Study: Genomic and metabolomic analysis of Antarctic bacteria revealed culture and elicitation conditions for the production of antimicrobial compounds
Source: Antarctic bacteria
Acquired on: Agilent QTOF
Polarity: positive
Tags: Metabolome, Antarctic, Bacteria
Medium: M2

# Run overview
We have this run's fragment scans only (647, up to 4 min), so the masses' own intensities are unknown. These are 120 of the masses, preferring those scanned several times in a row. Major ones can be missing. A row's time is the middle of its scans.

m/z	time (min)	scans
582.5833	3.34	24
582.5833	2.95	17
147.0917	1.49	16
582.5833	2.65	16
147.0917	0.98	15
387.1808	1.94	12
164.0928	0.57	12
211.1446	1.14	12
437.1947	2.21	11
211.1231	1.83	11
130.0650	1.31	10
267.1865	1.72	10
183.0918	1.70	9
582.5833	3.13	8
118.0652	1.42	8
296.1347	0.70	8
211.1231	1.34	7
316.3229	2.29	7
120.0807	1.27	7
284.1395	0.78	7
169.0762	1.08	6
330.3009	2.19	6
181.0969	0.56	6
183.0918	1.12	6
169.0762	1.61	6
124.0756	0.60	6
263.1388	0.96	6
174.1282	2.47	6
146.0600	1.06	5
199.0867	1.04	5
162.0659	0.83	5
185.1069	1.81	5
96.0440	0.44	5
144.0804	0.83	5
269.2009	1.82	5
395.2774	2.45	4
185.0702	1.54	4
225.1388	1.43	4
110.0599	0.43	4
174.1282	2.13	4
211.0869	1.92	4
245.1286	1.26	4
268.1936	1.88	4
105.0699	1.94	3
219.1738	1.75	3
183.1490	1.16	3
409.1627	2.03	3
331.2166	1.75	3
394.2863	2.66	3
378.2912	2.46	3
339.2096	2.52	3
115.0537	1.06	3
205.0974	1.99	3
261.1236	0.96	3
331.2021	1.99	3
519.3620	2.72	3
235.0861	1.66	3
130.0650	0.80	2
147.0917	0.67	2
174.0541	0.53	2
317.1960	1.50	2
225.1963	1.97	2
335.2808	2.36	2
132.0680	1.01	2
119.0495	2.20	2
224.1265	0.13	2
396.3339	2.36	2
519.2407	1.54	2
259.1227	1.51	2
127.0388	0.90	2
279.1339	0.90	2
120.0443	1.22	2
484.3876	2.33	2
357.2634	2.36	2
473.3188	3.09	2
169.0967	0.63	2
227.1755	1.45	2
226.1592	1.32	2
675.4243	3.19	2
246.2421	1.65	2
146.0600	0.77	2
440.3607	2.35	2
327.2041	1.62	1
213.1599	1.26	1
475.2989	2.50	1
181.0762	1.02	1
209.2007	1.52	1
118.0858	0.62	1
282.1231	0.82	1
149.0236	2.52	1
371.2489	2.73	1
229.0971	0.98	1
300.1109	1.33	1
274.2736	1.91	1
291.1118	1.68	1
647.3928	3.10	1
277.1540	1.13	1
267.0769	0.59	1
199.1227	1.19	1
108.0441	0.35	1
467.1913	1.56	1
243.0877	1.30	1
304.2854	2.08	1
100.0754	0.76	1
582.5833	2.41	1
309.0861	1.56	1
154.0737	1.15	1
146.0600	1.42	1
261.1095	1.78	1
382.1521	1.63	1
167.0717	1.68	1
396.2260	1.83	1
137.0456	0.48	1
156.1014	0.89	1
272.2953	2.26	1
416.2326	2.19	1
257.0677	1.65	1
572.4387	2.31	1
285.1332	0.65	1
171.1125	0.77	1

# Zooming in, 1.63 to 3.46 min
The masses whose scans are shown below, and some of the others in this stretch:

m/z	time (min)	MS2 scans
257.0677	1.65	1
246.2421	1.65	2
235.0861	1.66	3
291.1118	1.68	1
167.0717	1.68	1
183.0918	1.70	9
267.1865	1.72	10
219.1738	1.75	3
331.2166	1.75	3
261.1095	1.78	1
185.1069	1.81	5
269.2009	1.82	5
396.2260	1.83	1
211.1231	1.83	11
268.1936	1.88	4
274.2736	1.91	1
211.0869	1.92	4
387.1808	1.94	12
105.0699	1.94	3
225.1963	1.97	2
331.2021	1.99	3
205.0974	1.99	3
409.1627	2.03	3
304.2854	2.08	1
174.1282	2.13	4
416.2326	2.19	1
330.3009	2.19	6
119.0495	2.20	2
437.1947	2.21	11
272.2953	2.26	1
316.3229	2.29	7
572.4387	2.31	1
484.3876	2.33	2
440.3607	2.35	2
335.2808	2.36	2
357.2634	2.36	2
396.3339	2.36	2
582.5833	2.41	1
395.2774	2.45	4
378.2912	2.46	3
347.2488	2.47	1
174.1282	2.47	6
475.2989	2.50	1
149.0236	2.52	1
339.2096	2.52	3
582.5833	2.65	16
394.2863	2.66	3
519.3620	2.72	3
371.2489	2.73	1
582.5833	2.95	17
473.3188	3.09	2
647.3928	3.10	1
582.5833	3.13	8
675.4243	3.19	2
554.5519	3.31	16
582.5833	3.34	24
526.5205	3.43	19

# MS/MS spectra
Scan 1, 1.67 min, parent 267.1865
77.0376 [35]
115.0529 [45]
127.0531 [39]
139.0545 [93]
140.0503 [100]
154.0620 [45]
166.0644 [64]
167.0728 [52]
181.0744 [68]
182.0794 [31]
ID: Likely calcium adduct ion: CaC14H29NO+.

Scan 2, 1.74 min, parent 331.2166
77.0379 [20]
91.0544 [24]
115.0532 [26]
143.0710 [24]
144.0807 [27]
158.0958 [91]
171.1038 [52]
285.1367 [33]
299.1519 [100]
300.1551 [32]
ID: Ion formula probably C23H27N2+.
Annotated peaks:
158.0958 C11H12N+
144.0807 C10H10N+
115.0532 C9H7+
91.0544 C7H7+
77.0379 C6H5+

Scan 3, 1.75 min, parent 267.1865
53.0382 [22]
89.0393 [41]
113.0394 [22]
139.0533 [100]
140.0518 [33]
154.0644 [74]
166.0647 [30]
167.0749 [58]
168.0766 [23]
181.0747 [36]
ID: Likely calcium adduct ion: CaC14H29NO+.

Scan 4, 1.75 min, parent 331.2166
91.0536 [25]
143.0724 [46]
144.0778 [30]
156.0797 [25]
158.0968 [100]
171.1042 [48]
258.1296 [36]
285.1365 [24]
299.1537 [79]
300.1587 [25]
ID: Tentatively CN1C(=CC2=[N+](C)c3ccccc3C2(C)C)C(C)(C)c2ccccc21 (C23H27N2, [M]+). Much of the strong signal is not assigned to this ion.

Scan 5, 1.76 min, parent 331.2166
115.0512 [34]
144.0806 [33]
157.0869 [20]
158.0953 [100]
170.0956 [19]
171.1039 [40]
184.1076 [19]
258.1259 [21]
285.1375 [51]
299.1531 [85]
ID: Tentatively CN1C(=CC2=[N+](C)c3ccccc3C2(C)C)C(C)(C)c2ccccc21 (C23H27N2, [M]+).
Annotated peaks:
258.1259 C19H16N+ (C4H11N lost)
170.0956 C12H12N+
158.0953 C11H12N+
144.0806 C10H10N+
Structure candidates for C23H27N2 [M]+, most likely first:
CN1C(=CC2=[N+](C)c3ccccc3C2(C)C)C(C)(C)c2ccccc21 (0.58)
not listed (0.42)

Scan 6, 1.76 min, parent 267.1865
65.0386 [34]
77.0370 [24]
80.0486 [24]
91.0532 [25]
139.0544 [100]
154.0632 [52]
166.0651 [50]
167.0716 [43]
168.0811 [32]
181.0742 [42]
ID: The ion is C18H23N2+. A better scan would help confirm this.
Annotated peaks:
181.0742 C12H9N2+ (C6H14 lost)
168.0811 C12H10N+ (C6H13N lost)
166.0651 C12H8N+
154.0632 C11H8N+
139.0544 C11H7+
91.0532 C7H7+
80.0486 C5H6N+
77.0370 C6H5+
65.0386 C5H5+

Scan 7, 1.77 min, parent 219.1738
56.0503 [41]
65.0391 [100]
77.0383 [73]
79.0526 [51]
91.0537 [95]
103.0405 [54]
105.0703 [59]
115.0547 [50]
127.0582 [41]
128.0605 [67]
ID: Ion formula probably C15H23O+.
Annotated peaks:
115.0547 C9H7+
105.0703 C8H9+
91.0537 C7H7+
79.0526 C6H7+
77.0383 C6H5+
65.0391 C5H5+

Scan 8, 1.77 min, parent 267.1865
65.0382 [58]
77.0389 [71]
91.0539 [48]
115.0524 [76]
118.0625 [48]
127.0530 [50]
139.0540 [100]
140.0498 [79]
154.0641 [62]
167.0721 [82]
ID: Likely calcium adduct ion: CaC14H29NO+.

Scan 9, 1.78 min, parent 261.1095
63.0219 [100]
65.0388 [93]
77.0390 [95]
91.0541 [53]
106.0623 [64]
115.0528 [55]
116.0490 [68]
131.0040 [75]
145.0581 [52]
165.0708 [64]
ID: Neutral losses: C6H10O4 to 115.0528. Low-mass fragments fit 91.0541 C7H7+, 77.0390 C6H5+, 65.0388 C5H5+.

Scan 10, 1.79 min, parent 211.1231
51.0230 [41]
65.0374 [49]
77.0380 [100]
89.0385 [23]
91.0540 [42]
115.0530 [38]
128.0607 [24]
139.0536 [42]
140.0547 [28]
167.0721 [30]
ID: Likely formula C14H14N2 ([M+H]+, ion C14H15N2+).
Annotated peaks:
139.0536 C11H7+ (C3H8N2 lost)
115.0530 C9H7+ (C5H8N2 lost)
91.0540 C7H7+
89.0385 C7H5+
77.0380 C6H5+
65.0374 C5H5+
51.0230 C4H3+
Structure candidates for C14H14N2 [M+H]+, most likely first:
N,N-diphenylaziridin-1-amine, c1ccc(N(c2ccccc2)N2CC2)cc1 (0.07)
2-ethenyl-1,1-diphenylhydrazine, C=CNN(c1ccccc1)c1ccccc1 (0.05)
not listed (0.88)

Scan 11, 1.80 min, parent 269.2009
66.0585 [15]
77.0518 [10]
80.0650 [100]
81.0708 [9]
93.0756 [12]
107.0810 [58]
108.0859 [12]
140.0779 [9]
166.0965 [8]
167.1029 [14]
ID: The ion is C18H25N2+. A better scan would help confirm this. Much of the strong signal is not assigned to this ion.

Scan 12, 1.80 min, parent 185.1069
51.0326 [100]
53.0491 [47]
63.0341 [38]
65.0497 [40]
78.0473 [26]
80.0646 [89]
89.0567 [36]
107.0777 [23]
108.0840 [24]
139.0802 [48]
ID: The ion is C12H13N2+. A better scan would help confirm this. Much of the strong signal is not assigned to this ion.

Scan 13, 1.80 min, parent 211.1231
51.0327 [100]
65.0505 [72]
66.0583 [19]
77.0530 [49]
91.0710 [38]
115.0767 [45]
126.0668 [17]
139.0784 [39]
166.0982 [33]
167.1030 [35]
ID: The ion is C14H15N2+. A better scan would help confirm this. Much of the strong signal is not assigned to this ion.

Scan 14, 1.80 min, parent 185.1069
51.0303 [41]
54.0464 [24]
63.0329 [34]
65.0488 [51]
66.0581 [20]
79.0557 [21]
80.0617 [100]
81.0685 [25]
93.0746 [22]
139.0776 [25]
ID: The ion is C12H13N2+. A better scan would help confirm this. Much of the strong signal is not assigned to this ion.

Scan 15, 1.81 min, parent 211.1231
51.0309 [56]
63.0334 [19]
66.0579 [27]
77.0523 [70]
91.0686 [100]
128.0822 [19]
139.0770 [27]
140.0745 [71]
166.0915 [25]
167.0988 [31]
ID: The ion is C14H15N2+. A better scan would help confirm this. Much of the strong signal is not assigned to this ion.

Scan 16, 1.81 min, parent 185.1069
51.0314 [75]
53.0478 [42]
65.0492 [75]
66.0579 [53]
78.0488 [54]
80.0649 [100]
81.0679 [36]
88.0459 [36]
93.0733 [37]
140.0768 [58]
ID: The ion is C12H13N2+. A better scan would help confirm this. Much of the strong signal is not assigned to this ion.

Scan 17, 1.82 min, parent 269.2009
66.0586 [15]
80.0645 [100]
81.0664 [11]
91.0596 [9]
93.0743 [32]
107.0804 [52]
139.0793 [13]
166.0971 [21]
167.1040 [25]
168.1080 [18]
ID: The ion is C18H25N2+. A better scan would help confirm this. Much of the strong signal is not assigned to this ion.

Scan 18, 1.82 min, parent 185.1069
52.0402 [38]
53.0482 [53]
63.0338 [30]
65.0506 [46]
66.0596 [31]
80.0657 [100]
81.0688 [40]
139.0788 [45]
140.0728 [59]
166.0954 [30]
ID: The ion is C12H13N2+. A better scan would help confirm this. Much of the strong signal is not assigned to this ion.

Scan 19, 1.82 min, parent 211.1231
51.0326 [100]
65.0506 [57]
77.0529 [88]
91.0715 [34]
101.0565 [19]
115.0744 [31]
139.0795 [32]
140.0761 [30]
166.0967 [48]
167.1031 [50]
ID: The ion is C14H15N2+. A better scan would help confirm this. Much of the strong signal is not assigned to this ion.

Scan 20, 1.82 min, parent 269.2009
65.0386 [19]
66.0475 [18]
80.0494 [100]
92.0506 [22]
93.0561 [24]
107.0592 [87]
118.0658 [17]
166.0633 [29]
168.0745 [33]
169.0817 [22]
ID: Likely 6PPD, CC(C)CC(C)Nc1ccc(Nc2ccccc2)cc1 (C18H24N2, [M+H]+). Class: Organonitrogen compounds.
Annotated peaks:
118.0658 C8H8N+
107.0592 C6H7N2+
92.0506 C6H6N+
80.0494 C5H6N+
65.0386 C5H5+
Structure candidates for C18H24N2 [M+H]+, most likely first:
6PPD, CC(C)CC(C)Nc1ccc(Nc2ccccc2)cc1 (0.86)
4-N-hexan-2-yl-1-N-phenylbenzene-1,4-diamine, CCCCC(C)Nc1ccc(Nc2ccccc2)cc1 (0.04)
not listed (0.10)

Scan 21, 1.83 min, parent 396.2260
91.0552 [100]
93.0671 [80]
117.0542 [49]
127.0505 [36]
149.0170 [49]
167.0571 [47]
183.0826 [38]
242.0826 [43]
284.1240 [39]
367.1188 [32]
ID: Low-mass fragments fit 117.0542 C5H9O3+. Ranked ion formulas (unconfirmed): C23H30N3O3+, score 0.34.

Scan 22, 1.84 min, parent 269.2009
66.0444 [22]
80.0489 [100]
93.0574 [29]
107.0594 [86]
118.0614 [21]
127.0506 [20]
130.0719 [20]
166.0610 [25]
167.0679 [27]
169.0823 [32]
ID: The ion is C18H25N2+. A better scan would help confirm this. Much of the strong signal is not assigned to this ion.

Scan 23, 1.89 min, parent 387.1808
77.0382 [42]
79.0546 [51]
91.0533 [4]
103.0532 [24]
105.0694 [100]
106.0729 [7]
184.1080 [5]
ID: Level 4: C22H26O6 | [M+H]+.
Annotated peaks:
105.0694 C8H9+
103.0532 C8H7+
91.0533 C7H7+
79.0546 C6H7+
77.0382 C6H5+

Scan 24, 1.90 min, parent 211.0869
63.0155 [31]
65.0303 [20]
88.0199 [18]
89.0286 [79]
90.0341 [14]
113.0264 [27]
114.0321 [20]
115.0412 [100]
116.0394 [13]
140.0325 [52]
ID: Ion formula probably C13H11N2O+. A better scan would help confirm this. Much of the strong signal is not assigned to this ion.

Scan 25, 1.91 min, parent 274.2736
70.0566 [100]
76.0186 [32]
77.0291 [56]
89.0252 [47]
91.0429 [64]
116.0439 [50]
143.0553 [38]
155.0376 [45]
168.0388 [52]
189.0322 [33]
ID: Ion formula probably C16H36NO2+. A better scan would help confirm this. Much of the strong signal is not assigned to this ion.

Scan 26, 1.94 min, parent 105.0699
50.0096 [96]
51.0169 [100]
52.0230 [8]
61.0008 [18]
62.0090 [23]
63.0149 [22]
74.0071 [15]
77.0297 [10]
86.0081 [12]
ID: The ion is C8H9+. Much of the strong signal is not assigned to this ion.

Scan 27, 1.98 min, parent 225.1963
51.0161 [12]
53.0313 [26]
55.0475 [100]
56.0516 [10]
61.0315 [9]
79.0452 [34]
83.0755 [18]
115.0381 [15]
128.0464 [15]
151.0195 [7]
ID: Ion formula probably C13H25N2O+. A better scan would help confirm this. Much of the strong signal is not assigned to this ion.

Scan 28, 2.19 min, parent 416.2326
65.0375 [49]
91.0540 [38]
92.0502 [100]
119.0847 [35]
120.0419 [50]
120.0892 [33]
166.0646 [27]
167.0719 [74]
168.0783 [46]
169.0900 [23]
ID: Likely formula C26H29N3O2 ([M+H]+, ion C26H30N3O2+).
Annotated peaks:
166.0646 C12H8N+
119.0847 C9H11+
92.0502 C6H6N+
91.0540 C7H7+
65.0375 C5H5+

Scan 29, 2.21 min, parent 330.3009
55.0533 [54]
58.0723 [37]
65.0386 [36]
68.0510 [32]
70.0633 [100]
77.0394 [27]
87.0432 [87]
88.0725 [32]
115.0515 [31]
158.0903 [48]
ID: Ion formula probably C19H40NO3+. A better scan would help confirm this.

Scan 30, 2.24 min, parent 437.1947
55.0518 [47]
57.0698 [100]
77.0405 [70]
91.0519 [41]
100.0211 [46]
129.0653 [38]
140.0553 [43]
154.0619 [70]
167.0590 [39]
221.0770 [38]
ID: Ion formula probably C24H30NaO6+. A better scan would help confirm this. Much of the strong signal is not assigned to this ion.

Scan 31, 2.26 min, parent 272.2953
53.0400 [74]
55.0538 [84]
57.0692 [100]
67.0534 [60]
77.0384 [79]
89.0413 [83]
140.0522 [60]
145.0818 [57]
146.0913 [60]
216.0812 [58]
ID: Ion formula probably C17H38NO+. A better scan would help confirm this. Much of the strong signal is not assigned to this ion.

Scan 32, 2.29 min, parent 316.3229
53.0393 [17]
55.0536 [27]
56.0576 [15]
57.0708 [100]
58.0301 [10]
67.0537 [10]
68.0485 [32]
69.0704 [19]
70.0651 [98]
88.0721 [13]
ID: [M+H]+ of C19H41NO2; a weak lead is 2-[2-hydroxyethyl(pentadecyl)amino]ethanol, CCCCCCCCCCCCCCCN(CCO)CCO or something close to it. Class: Organonitrogen compounds.
Annotated peaks:
70.0651 C4H8N+
69.0704 C5H9+
68.0485 C4H6N+
67.0537 C5H7+
58.0301 C2H4NO+
57.0708 C4H9+
55.0536 C4H7+
53.0393 C4H5+

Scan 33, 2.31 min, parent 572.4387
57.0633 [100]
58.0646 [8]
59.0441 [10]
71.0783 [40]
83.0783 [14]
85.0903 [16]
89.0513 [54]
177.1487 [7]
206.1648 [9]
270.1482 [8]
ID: The ion is C28H62NO10+. A better scan would help confirm this. Much of the strong signal is not assigned to this ion.

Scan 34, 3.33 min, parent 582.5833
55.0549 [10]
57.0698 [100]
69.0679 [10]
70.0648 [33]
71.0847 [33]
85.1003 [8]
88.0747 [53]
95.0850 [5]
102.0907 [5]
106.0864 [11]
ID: Ranked ion formulas (unconfirmed): C37H76NO3+, score 0.53. If right, neutral C37H75NO3, [M+H]+. Assuming C37H76NO3+: assigned product ions: 106.0864 C4H12NO2+, 102.0907 C5H12NO+, 95.0850 C7H11+, 88.0747 C4H10NO+, 85.1003 C6H13+, 71.0847 C5H11+, 70.0648 C4H8N+, 57.0698 C4H9+, 55.0549 C4H7+.

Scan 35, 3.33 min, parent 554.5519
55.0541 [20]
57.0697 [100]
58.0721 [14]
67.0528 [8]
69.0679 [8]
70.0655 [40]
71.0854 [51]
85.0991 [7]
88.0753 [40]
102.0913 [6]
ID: Ion formula probably C35H72NO3+.
Annotated peaks:
71.0854 C5H11+
67.0528 C5H7+
57.0697 C4H9+
55.0541 C4H7+

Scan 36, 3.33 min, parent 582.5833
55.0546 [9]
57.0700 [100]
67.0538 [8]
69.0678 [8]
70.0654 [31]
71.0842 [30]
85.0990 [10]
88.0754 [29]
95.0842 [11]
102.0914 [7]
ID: Ranked ion formulas (unconfirmed): C37H76NO3+, score 0.53. If right, neutral C37H75NO3, [M+H]+. Assuming C37H76NO3+: fragments: 102.0914 C5H12NO+, 95.0842 C7H11+, 88.0754 C4H10NO+, 71.0842 C5H11+, 70.0654 C4H8N+, 67.0538 C5H7+, 57.0700 C4H9+, 55.0546 C4H7+.

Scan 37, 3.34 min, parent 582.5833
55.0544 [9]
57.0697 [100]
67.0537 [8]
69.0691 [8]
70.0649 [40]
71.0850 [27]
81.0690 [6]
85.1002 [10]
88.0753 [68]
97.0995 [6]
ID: Low-mass fragments fit 97.0995 C7H13+, 88.0753 C4H10NO+, 85.1002 C6H13+, 71.0850 C5H11+, 70.0649 C4H8N+, 69.0691 C5H9+, 57.0697 C4H9+, 55.0544 C4H7+. Ranked ion formulas (unconfirmed): C37H76NO3+, score 0.43.

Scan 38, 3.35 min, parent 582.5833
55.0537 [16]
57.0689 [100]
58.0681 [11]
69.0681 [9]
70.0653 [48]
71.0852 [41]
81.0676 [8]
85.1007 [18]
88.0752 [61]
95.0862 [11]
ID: Ranked ion formulas (unconfirmed): C37H76NO3+, score 0.57. If right, neutral C37H75NO3, [M+H]+. Assuming C37H76NO3+: fragments: 95.0862 C7H11+, 88.0752 C4H10NO+, 85.1007 C6H13+, 71.0852 C5H11+, 70.0653 C4H8N+, 69.0681 C5H9+, 57.0689 C4H9+, 55.0537 C4H7+.

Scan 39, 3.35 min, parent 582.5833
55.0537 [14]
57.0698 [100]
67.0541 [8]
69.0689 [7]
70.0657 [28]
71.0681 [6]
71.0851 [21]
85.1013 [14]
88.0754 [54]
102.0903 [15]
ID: Low-mass fragments fit 88.0754 C4H10NO+, 85.1013 C6H13+, 71.0851 C5H11+, 70.0657 C4H8N+, 69.0689 C5H9+, 67.0541 C5H7+, 57.0698 C4H9+, 55.0537 C4H7+. Ranked ion formulas (unconfirmed): C37H76NO3+, score 0.49.

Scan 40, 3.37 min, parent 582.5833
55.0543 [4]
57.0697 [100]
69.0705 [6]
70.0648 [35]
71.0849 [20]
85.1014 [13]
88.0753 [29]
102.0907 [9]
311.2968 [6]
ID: Low-mass fragments fit 88.0753 C4H10NO+, 85.1014 C6H13+, 71.0849 C5H11+, 70.0648 C4H8N+, 69.0705 C5H9+, 57.0697 C4H9+. Ranked ion formulas (unconfirmed): C37H76NO3+, score 0.49.

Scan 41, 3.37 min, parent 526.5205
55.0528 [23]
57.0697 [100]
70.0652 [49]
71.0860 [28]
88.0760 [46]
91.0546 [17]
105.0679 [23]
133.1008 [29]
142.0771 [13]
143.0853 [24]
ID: The ion is C33H68NO3+. A better scan would help confirm this.
Annotated peaks:
133.1008 C10H13+
105.0679 C8H9+
91.0546 C7H7+
71.0860 C5H11+
57.0697 C4H9+
55.0528 C4H7+

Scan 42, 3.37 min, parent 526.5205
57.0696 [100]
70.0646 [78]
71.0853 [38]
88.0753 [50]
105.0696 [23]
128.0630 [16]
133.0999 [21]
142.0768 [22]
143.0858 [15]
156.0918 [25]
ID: The ion is C33H68NO3+. A better scan would help confirm this.
Annotated peaks:
133.0999 C10H13+
105.0696 C8H9+
71.0853 C5H11+
57.0696 C4H9+

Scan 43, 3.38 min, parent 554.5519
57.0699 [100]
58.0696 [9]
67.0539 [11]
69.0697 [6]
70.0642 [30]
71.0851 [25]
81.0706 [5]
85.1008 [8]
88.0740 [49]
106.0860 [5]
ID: Ion formula probably C35H72NO3+.
Annotated peaks:
85.1008 C6H13+
81.0706 C6H9+
71.0851 C5H11+
69.0697 C5H9+
67.0539 C5H7+
57.0699 C4H9+

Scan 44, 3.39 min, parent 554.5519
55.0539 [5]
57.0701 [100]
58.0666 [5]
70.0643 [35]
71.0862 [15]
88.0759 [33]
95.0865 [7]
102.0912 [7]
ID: Ion formula probably C35H72NO3+.
Annotated peaks:
95.0865 C7H11+
71.0862 C5H11+
57.0701 C4H9+
55.0539 C4H7+

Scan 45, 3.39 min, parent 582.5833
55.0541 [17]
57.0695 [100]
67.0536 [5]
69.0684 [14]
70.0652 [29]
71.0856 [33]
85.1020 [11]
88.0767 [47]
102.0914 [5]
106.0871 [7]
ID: Ranked ion formulas (unconfirmed): C37H76NO3+, score 0.58. If right, neutral C37H75NO3, [M+H]+. Assuming C37H76NO3+: assigned product ions: 106.0871 C4H12NO2+, 102.0914 C5H12NO+, 88.0767 C4H10NO+, 85.1020 C6H13+, 71.0856 C5H11+, 70.0652 C4H8N+, 69.0684 C5H9+, 67.0536 C5H7+, 57.0695 C4H9+, 55.0541 C4H7+.

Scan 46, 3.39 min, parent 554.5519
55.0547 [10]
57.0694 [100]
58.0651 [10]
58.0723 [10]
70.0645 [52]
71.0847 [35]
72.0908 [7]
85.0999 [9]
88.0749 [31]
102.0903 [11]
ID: Ion formula probably C35H72NO3+.
Annotated peaks:
85.0999 C6H13+
71.0847 C5H11+
57.0694 C4H9+
55.0547 C4H7+

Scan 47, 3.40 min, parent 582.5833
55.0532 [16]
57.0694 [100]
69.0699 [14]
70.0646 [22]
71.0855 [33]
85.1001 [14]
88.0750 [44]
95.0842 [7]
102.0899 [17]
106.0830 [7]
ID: Ranked ion formulas (unconfirmed): C37H76NO3+, score 0.57. If right, neutral C37H75NO3, [M+H]+. Assuming C37H76NO3+: assigned product ions: 102.0899 C5H12NO+, 95.0842 C7H11+, 88.0750 C4H10NO+, 85.1001 C6H13+, 71.0855 C5H11+, 70.0646 C4H8N+, 69.0699 C5H9+, 57.0694 C4H9+, 55.0532 C4H7+.

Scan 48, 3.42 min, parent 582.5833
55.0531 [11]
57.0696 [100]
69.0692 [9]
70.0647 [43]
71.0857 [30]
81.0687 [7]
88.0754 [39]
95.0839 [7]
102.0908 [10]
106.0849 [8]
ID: Low-mass fragments fit 106.0849 C4H12NO2+, 88.0754 C4H10NO+, 71.0857 C5H11+, 70.0647 C4H8N+, 69.0692 C5H9+, 57.0696 C4H9+, 55.0531 C4H7+. Ranked ion formulas (unconfirmed): C37H76NO3+, score 0.46.

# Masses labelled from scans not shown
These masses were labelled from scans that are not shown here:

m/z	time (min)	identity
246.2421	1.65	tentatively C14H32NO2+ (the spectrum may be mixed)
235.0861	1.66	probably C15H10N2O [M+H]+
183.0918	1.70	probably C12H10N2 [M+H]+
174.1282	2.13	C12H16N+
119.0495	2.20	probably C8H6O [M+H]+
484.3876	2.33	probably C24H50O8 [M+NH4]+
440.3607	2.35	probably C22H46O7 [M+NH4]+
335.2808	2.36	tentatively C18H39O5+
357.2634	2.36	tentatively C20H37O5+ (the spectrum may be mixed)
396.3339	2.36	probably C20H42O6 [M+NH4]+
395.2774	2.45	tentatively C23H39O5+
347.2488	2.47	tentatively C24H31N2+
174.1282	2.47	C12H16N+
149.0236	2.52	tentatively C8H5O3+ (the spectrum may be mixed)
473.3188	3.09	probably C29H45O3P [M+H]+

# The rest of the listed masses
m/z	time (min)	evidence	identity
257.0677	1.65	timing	probably [M+Na]+ of the molecule that gives 235.0861 (C15H10N2O)
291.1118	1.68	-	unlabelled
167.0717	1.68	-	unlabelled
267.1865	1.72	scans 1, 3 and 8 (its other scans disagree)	probably a calcium adduct ion
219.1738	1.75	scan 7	tentatively C15H23O+
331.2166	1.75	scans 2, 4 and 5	tentatively CN1C(=CC2=[N+](C)c3ccccc3C2(C)C)C(C)(C)c2ccccc21, C23H27N2 [M]+ (the spectrum may be mixed), usually a lab contaminant
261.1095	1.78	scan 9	unlabelled
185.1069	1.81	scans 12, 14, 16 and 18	probably C12H13N2+ (the spectrum may be mixed)
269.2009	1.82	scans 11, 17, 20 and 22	likely 6PPD, C18H24N2 [M+H]+, usually a lab contaminant
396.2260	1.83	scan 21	unlabelled
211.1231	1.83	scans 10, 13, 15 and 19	probably C14H14N2 [M+H]+
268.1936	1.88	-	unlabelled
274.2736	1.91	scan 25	tentatively C16H36NO2+ (the spectrum may be mixed)
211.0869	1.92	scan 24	tentatively C13H11N2O+ (the spectrum may be mixed)
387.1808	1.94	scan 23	probably C22H26O6 [M+H]+
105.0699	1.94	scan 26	probably C8H9+ (the spectrum may be mixed)
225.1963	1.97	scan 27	tentatively C13H25N2O+ (the spectrum may be mixed)
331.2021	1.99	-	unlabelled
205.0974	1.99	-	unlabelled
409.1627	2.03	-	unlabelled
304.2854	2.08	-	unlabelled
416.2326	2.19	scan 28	probably C26H29N3O2 [M+H]+
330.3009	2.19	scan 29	tentatively C19H40NO3+
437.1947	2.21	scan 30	tentatively C24H30NaO6+ (the spectrum may be mixed)
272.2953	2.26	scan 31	tentatively C17H38NO+ (the spectrum may be mixed)
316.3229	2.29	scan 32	tentatively 2-[2-hydroxyethyl(pentadecyl)amino]ethanol or an isomer, C19H41NO2 [M+H]+, usually a lab contaminant
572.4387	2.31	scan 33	probably C28H62NO10+ (the spectrum may be mixed)
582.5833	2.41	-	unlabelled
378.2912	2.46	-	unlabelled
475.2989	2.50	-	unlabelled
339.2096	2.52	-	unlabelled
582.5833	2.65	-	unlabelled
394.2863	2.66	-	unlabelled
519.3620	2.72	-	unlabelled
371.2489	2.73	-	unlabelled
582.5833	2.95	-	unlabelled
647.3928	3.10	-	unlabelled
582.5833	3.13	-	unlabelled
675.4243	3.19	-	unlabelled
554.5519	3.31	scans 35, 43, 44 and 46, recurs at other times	tentatively C35H72NO3+ (perhaps background, or a peak's tail)
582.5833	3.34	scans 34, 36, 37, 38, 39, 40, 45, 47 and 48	unlabelled
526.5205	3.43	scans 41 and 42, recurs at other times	probably C33H68NO3+ (perhaps background, or a peak's tail)

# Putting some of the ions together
- At 1.66 min, 2 masses probably come from one molecule, C15H10N2O: 235.0861 [M+H]+ and 257.0677 [M+Na]+.